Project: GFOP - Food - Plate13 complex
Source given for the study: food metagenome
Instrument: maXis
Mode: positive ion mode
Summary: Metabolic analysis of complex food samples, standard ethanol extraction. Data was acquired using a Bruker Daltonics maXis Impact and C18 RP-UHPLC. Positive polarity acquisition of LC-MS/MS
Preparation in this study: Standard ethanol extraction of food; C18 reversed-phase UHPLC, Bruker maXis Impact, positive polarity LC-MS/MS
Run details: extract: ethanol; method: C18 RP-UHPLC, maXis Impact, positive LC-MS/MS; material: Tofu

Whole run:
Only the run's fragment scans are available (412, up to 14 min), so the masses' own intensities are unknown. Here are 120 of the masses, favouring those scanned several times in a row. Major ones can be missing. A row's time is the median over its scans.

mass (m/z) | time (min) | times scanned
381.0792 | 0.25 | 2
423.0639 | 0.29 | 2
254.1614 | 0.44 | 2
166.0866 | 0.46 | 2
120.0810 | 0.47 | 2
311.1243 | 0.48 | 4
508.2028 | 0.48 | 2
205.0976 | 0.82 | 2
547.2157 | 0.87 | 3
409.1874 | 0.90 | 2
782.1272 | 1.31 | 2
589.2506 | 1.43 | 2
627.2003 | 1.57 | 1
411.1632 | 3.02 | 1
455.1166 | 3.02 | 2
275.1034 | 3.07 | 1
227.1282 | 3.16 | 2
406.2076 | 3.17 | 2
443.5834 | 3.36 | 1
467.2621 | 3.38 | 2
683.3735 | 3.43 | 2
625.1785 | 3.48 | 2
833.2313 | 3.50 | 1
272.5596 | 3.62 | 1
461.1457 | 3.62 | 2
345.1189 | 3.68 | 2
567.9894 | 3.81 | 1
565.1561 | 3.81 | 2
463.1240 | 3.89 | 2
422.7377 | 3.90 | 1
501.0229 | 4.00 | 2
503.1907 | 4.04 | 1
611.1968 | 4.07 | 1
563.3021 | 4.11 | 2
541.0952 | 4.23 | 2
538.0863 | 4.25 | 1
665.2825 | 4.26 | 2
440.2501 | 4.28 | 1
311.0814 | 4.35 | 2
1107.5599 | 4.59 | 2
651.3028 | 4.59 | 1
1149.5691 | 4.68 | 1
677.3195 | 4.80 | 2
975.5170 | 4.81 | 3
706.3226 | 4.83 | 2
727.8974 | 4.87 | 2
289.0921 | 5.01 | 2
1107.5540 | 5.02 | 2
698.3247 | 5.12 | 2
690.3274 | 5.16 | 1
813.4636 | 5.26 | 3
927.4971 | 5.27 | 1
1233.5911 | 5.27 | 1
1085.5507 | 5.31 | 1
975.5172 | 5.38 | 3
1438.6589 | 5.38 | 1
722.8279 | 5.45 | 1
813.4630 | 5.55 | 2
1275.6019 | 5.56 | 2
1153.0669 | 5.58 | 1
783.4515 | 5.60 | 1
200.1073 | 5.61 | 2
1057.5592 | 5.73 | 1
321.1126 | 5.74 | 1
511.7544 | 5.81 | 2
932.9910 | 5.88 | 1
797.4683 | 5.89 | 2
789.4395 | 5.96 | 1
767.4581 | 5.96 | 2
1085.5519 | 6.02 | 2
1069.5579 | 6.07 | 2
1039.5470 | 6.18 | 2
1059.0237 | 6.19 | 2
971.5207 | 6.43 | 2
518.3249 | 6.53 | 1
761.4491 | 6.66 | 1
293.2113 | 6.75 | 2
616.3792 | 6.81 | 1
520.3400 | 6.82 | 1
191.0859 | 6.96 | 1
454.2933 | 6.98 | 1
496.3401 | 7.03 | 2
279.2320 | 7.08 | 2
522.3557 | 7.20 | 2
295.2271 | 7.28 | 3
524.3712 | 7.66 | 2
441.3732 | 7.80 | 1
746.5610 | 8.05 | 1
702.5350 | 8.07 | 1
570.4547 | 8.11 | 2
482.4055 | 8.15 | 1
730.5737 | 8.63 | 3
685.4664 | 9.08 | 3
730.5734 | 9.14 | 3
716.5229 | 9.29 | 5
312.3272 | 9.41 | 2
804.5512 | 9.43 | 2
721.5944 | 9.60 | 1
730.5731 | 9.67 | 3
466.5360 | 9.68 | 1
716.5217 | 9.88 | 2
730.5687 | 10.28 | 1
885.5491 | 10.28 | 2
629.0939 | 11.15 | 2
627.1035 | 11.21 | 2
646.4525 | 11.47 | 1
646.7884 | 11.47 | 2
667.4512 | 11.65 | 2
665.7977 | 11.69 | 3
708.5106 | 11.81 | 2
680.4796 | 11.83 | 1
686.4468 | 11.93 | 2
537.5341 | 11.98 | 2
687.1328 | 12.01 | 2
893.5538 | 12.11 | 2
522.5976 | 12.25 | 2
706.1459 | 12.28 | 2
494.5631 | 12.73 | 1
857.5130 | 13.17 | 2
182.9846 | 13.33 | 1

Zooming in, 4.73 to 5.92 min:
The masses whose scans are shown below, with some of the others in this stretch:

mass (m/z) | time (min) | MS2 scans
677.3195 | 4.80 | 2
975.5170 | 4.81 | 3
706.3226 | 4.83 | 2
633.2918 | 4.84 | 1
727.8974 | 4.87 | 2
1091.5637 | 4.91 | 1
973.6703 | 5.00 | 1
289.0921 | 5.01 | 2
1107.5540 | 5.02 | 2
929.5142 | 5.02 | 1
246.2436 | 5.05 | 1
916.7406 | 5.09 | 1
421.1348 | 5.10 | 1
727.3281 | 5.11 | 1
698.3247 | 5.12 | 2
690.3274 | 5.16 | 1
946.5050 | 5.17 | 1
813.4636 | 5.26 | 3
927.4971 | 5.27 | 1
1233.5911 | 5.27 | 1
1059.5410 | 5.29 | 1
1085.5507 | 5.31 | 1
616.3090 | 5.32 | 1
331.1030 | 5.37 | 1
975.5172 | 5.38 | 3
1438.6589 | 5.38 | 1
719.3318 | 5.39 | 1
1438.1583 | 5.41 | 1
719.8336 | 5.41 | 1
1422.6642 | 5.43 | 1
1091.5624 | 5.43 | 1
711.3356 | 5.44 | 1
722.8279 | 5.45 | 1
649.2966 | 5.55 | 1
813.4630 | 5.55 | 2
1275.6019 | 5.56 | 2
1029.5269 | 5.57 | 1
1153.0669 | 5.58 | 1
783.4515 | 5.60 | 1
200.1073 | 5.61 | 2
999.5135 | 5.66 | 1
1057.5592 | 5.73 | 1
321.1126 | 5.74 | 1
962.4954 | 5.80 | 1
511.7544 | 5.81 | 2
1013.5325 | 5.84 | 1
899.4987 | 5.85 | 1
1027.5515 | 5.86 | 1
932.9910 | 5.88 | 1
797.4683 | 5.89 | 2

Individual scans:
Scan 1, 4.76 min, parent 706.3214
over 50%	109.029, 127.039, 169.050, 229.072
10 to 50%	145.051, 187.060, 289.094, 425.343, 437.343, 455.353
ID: By mass alone: 127.039 C6H7O3+, 109.029 C6H5O2+.

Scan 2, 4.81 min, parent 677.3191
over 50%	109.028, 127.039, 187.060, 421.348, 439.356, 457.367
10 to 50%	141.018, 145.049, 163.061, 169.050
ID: Unassigned.

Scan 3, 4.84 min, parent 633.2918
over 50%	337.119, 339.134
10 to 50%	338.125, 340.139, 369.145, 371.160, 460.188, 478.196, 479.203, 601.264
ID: [M+H]+ of C34H40N4O8; best candidate, uncertain: C=CC1=C(C)C(Cc2[nH]c(C3c4[nH]c(CC5NC(=O)C(C)=C5CCO)c(C)c4C(=O)C3C(=O)OC)c(CCC(=O)O)c2C)NC1=O. Likely class: Tetrapyrroles and derivatives.
Peak formulas, by exact mass: m/z 601.264 C33H37N4O7+ (loss of CH4O); m/z 478.196 C26H28N3O6+ (loss of C8H13NO2); m/z 460.188 C26H26N3O5+ (loss of C8H15NO3); m/z 371.160 C20H23N2O5+; m/z 369.145 C20H21N2O5+; m/z 339.134 C19H19N2O4+; m/z 338.125 C16H20NO7+; m/z 337.119 C19H17N2O4+
Possible structures for C34H40N4O8 [M+H]+ (probability): C=CC1=C(C)C(Cc2[nH]c(C3c4[nH]c(CC5NC(=O)C(C)=C5CCO)c(C)c4C(=O)C3C(=O)OC)c(CCC(=O)O)c2C)NC1=O (0.66); something else (0.34)

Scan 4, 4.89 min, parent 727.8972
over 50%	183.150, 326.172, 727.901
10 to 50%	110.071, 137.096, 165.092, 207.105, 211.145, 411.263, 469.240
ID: By mass alone: 165.092 C10H13O2+, 110.071 C5H8N3+.

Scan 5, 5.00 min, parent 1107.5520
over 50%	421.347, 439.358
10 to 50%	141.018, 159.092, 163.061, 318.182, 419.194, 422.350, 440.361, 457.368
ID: By mass alone: 159.092 C10H11N2+.

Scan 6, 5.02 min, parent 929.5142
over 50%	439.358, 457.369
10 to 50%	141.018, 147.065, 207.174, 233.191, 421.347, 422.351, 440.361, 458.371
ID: Likely formula C47H76O18 ([M+H]+, ion C47H77O18+). Likely class: Prenol lipids.
Peak formulas, by exact mass: m/z 457.369 C30H49O3+; m/z 439.358 C30H47O2+; m/z 421.347 C30H45O+; m/z 233.191 C16H25O+; m/z 207.174 C14H23O+; m/z 147.065 C6H11O4+; m/z 141.018 C6H5O4+
Possible structures for C47H76O18 [M+H]+ (probability): CC1OC(OC2C(OC3C(OC4CCC5(C)C(CCC6(C)C5CC=C5C7CC(C)(CO)CC(O)C7(C)CCC56C)C4(C)CO)OC(C(=O)O)C(O)C3O)OCC(O)C2O)C(O)C(O)C1O (0.28); CC1OC(OC2C(OC3C(OC4CCC5(C)C(CCC6(C)C5CC=C5C7CC(C)(C)C(O)C(O)C7(C)CCC56C)C4(C)CO)OC(C(=O)O)C(O)C3O)OCC(O)C2O)C(O)C(O)C1O (0.03); something else (0.69)

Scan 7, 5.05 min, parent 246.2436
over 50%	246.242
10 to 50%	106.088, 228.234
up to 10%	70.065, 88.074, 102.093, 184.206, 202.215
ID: Ion formula C14H32NO2+; adduct and structure open. A better scan would help confirm this.

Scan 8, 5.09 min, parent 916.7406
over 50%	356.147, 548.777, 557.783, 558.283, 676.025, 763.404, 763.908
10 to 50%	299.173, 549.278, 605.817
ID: Tentative composition C59H98NO6+. Some main peaks are unassigned, so the spectrum may be mixed.

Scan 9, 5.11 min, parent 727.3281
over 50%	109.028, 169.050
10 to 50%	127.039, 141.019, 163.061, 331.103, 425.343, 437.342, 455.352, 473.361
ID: No annotation.

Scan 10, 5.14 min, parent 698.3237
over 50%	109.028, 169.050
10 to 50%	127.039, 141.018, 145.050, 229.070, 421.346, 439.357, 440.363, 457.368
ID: Unassigned.

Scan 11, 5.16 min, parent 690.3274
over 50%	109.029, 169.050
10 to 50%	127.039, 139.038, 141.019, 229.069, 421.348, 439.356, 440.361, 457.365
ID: By mass alone: 141.019 C6H5O4+, 127.039 C6H7O3+, 109.029 C6H5O2+.

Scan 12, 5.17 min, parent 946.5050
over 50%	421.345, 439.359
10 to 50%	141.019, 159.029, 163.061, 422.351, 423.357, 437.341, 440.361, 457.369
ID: No confident match or formula.

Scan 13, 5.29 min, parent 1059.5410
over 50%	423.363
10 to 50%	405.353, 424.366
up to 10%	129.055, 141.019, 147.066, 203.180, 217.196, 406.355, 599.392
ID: Likely formula C52H82O22 ([M+H]+, ion C52H83O22+). Likely class: Prenol lipids.
Peak formulas, by exact mass: m/z 423.363 C30H47O+; m/z 405.353 C30H45+; m/z 217.196 C16H25+; m/z 203.180 C15H23+; m/z 147.066 C6H11O4+; m/z 141.019 C6H5O4+; m/z 129.055 C6H9O3+

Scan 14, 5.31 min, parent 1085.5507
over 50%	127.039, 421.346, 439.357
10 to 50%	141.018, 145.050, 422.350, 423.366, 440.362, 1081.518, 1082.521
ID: [M+H]+ of C54H84O22; a weak lead is CC1=C(O)C(=O)CC(OC2CC(C)(C)CC3C4=CCC5C6(C)CCC(OC7OC(C(=O)O)C(O)C(O)C7OC7OC(CO)C(O)C(O)C7OC7OC(CO)C(O)C(O)C7O)C(C)(CO)C6CCC5(C)C4(C)CCC23C)O1 or something close to it.
Peak formulas, by exact mass: m/z 439.357 C30H47O2+; m/z 421.346 C30H45O+; m/z 145.050 C6H9O4+; m/z 141.018 C6H5O4+; m/z 127.039 C6H7O3+

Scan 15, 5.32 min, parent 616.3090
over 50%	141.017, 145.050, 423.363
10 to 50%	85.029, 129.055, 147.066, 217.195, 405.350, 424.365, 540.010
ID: By mass alone: 129.055 C6H9O3+.

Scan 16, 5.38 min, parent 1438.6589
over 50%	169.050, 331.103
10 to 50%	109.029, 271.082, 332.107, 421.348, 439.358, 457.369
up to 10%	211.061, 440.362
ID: By mass alone: 109.029 C6H5O2+.

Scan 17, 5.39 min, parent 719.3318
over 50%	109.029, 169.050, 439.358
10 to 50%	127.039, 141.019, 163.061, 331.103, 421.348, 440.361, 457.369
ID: By mass alone: 127.039 C6H7O3+, 109.029 C6H5O2+.

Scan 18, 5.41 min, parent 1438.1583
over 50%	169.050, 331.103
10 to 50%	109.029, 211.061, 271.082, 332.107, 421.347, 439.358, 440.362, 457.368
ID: By mass alone: 109.029 C6H5O2+.

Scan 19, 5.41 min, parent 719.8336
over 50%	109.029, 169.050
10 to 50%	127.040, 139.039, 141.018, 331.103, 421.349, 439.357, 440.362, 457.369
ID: By mass alone: 127.040 C6H7O3+, 109.029 C6H5O2+.

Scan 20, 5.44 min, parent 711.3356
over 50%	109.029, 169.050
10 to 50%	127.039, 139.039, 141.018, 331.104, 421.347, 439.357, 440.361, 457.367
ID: By mass alone: 127.039 C6H7O3+, 109.029 C6H5O2+.

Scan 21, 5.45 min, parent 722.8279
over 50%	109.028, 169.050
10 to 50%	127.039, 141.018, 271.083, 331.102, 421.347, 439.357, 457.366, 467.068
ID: By mass alone: 127.039 C6H7O3+.

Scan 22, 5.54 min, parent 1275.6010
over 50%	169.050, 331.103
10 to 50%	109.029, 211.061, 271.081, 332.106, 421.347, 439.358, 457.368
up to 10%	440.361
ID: Likely Soyasaponin Af, CC(=O)OCC1OC(OC2C(O)COC(OC3C(O)C(C)(C)CC4C5=CCC6C7(C)CCC(OC8OC(C(=O)O)C(O)C(O)C8OC8OC(CO)C(O)C(O)C8O)C(C)(CO)C7CCC6(C)C5(C)CCC43C)C2O)C(OC(C)=O)C(OC(C)=O)C1OC(C)=O or a close isomer (C61H94O28, [M+H]+). Likely class: Organooxygen compounds.
Peak formulas, by exact mass: m/z 457.368 C30H49O3+; m/z 439.358 C30H47O2+; m/z 421.347 C30H45O+; m/z 331.103 C14H19O9+; m/z 271.081 C12H15O7+; m/z 211.061 C10H11O5+; m/z 169.050 C8H9O4+; m/z 109.029 C6H5O2+

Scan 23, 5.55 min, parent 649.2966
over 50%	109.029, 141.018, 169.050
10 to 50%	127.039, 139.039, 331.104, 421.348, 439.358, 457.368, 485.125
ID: By mass alone: 139.039 C7H7O3+, 109.029 C6H5O2+.

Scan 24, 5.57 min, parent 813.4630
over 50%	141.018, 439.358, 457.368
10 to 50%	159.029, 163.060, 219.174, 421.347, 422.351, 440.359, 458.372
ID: [M+H]+ of C42H68O15; a weak lead is Kudzusaponin SA1, CC1(C)CC2C3=CCC4C5(C)CCC(OC6OC(C(=O)O)C(O)C(O)C6OC6OC(CO)C(O)C(O)C6O)C(C)(CO)C5CCC4(C)C3(C)CCC2(C)C(O)C1O or something close to it.
Peak formulas, by exact mass: m/z 457.368 C30H49O3+; m/z 439.358 C30H47O2+; m/z 421.347 C30H45O+; m/z 219.174 C15H23O+; m/z 163.060 C6H11O5+; m/z 159.029 C6H7O5+; m/z 141.018 C6H5O4+
Possible structures for C42H68O15 [M+H]+ (probability): Kudzusaponin SA1, CC1(C)CC2C3=CCC4C5(C)CCC(OC6OC(C(=O)O)C(O)C(O)C6OC6OC(CO)C(O)C(O)C6O)C(C)(CO)C5CCC4(C)C3(C)CCC2(C)C(O)C1O (0.35); CC1(CO)CCC2(CO)C(O)CC3(C)C(=CCC4C5(C)CCC(OC6OC(C(=O)O)C(O)C(OC7OC(CO)C(O)C(O)C7O)C6O)C(C)(C)C5CCC43C)C2C1 (0.04); CC1(CO)CC(O)C2(C)CCC3(C)C(=CCC4C5(C)CCC(OC6OC(C(=O)O)C(O)C(O)C6OC6OC(CO)C(O)C(O)C6O)C(C)(CO)C5CCC43C)C2C1 (0.04); something else (0.57)

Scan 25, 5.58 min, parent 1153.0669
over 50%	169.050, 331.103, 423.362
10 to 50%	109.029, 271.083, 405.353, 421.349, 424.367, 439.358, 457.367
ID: By mass alone: 109.029 C6H5O2+.

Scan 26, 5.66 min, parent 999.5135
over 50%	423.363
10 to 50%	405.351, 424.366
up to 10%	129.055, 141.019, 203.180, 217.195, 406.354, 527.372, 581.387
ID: Likely formula C50H78O20 ([M+H]+, ion C50H79O20+). Likely class: Prenol lipids.
Peak formulas, by exact mass: m/z 581.387 C36H53O6+; m/z 423.363 C30H47O+; m/z 405.351 C30H45+; m/z 217.195 C16H25+; m/z 203.180 C15H23+; m/z 141.019 C6H5O4+; m/z 129.055 C6H9O3+

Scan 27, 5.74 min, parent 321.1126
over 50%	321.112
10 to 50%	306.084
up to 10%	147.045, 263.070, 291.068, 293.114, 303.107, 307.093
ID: Tentative composition C20H17O4+. This ion alone may not settle the call.

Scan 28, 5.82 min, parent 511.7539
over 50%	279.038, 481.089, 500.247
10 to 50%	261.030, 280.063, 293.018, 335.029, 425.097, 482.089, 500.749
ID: Unknown.

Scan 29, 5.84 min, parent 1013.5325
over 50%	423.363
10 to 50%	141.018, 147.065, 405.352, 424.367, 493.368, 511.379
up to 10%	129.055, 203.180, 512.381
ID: Likely formula C51H80O20 ([M+H]+, ion C51H81O20+). Likely class: Prenol lipids.
Peak formulas, by exact mass: m/z 511.379 C33H51O4+; m/z 493.368 C33H49O3+; m/z 423.363 C30H47O+; m/z 405.352 C30H45+; m/z 203.180 C15H23+; m/z 147.065 C6H11O4+; m/z 141.018 C6H5O4+; m/z 129.055 C6H9O3+
Possible structures for C51H80O20 [M+H]+ (probability): CC1OC(OC2C(OC3C(OC4CCC5(C)C(CCC6(C)C5CC=C5C7CC(C)(C)CC(OC=CC(=O)O)C7(C)CCC56C)C4(C)CO)OC(C(=O)O)C(O)C3O)OC(CO)C(O)C2O)C(O)C(O)C1O (0.45); something else (0.55)

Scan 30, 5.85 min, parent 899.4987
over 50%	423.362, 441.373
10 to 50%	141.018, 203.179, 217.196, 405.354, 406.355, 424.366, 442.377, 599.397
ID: [M+H]+ of C46H74O17; a weak lead is CC1(C)CC(O)C2(C)CCC3(C)C(=CCC4C5(C)CCC(OC6OC(C(=O)O)C(O)C(O)C6OC6OCC(O)C(O)C6OC6OCC(O)C(O)C6O)C(C)(CO)C5CCC43C)C2C1 or something close to it.
Peak formulas, by exact mass: m/z 599.397 C36H55O7+; m/z 441.373 C30H49O2+; m/z 423.362 C30H47O+; m/z 405.354 C30H45+; m/z 217.196 C16H25+; m/z 203.179 C15H23+; m/z 141.018 C6H5O4+
Possible structures for C46H74O17 [M+H]+ (probability): CC1(C)CC(O)C2(C)CCC3(C)C(=CCC4C5(C)CCC(OC6OC(C(=O)O)C(O)C(O)C6OC6OCC(O)C(O)C6OC6OCC(O)C(O)C6O)C(C)(CO)C5CCC43C)C2C1 (0.25); something else (0.75)

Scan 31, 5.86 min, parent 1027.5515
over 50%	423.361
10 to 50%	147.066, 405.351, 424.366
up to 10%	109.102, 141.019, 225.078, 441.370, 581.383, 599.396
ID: Tentative composition C52H83O20+.
Peak formulas, by exact mass: m/z 599.396 C36H55O7+; m/z 581.383 C36H53O6+; m/z 423.361 C30H47O+; m/z 405.351 C30H45+; m/z 147.066 C6H11O4+; m/z 141.019 C6H5O4+; m/z 109.102 C8H13+

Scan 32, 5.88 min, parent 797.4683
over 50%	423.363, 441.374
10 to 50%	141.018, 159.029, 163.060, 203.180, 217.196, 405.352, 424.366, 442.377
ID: [M+H]+ of C42H68O14; a weak lead is Soyasaponin III, CC1(C)CC(O)C2(C)CCC3(C)C(=CCC4C5(C)CCC(OC6OC(C(=O)O)C(O)C(O)C6OC6OC(CO)C(O)C(O)C6O)C(C)(CO)C5CCC43C)C2C1 or something close to it. Likely class: Prenol lipids.
Peak formulas, by exact mass: m/z 441.374 C30H49O2+; m/z 423.363 C30H47O+; m/z 405.352 C30H45+; m/z 217.196 C16H25+; m/z 203.180 C15H23+; m/z 163.060 C6H11O5+; m/z 159.029 C6H7O5+; m/z 141.018 C6H5O4+

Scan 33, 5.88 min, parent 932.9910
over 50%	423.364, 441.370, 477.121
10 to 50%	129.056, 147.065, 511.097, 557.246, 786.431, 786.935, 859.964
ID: Precursor loses C6H10O4 to 786.935.

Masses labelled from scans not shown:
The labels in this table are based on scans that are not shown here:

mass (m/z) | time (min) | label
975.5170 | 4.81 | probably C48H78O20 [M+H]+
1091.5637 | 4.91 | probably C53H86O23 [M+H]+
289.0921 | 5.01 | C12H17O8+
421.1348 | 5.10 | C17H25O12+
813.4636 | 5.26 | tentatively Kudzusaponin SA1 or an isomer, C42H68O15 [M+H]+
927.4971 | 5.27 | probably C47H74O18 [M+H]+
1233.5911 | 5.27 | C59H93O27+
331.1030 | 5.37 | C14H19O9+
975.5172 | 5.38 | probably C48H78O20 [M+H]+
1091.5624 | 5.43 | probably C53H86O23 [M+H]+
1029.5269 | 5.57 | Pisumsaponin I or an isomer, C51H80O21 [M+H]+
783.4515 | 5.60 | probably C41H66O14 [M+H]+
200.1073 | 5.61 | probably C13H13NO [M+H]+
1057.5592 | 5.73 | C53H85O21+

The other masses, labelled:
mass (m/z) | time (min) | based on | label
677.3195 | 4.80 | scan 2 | no label
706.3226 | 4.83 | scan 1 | no label
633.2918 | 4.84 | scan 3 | tentatively C=CC1=C(C)C(Cc2[nH]c(C3c4[nH]c(CC5NC(=O)C(C)=C5CCO)c(C)c4C(=O)C3C(=O)OC)c(CCC(=O)O)c2C)NC1=O, C34H40N4O8 [M+H]+
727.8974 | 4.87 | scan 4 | no label
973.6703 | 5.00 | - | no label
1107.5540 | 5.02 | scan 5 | no label
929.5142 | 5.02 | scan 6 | probably C47H76O18 [M+H]+
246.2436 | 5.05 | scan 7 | probably C14H32NO2+
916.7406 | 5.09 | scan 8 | tentatively C59H98NO6+ (the spectrum may be mixed)
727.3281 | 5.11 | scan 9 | no label
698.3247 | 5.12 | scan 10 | no label
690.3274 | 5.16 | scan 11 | no label
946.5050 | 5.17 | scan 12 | no label
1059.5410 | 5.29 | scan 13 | probably C52H82O22 [M+H]+
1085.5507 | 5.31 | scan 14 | tentatively CC1=C(O)C(=O)CC(OC2CC(C)(C)CC3C4=CCC5C6(C)CCC(OC7OC(C(=O)O)C(O)C(O)C7OC7OC(CO)C(O)C(O)C7OC7OC(CO)C(O)C(O)C7O)C(C)(CO)C6CCC5(C)C4(C)CCC23C)O1 or an isomer, C54H84O22 [M+H]+
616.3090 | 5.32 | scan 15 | no label
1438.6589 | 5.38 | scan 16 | no label
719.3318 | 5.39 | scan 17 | no label
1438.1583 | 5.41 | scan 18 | no label
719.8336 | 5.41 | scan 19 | no label
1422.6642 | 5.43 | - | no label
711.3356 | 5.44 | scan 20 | no label
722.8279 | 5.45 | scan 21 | no label
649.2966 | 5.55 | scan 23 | no label
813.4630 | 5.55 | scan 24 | tentatively Kudzusaponin SA1 or an isomer, C42H68O15 [M+H]+
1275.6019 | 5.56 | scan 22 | likely Soyasaponin Af or an isomer, C61H94O28 [M+H]+
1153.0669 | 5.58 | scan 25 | no label
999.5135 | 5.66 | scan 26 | probably C50H78O20 [M+H]+
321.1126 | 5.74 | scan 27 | tentatively C20H17O4+
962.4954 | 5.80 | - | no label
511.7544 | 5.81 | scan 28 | no label
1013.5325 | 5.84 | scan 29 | probably C51H80O20 [M+H]+
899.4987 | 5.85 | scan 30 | tentatively CC1(C)CC(O)C2(C)CCC3(C)C(=CCC4C5(C)CCC(OC6OC(C(=O)O)C(O)C(O)C6OC6OCC(O)C(O)C6OC6OCC(O)C(O)C6O)C(C)(CO)C5CCC43C)C2C1 or an isomer, C46H74O17 [M+H]+
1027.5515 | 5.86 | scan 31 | tentatively C52H83O20+
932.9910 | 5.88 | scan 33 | no label
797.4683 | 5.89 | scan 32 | tentatively Soyasaponin III or an isomer, C42H68O14 [M+H]+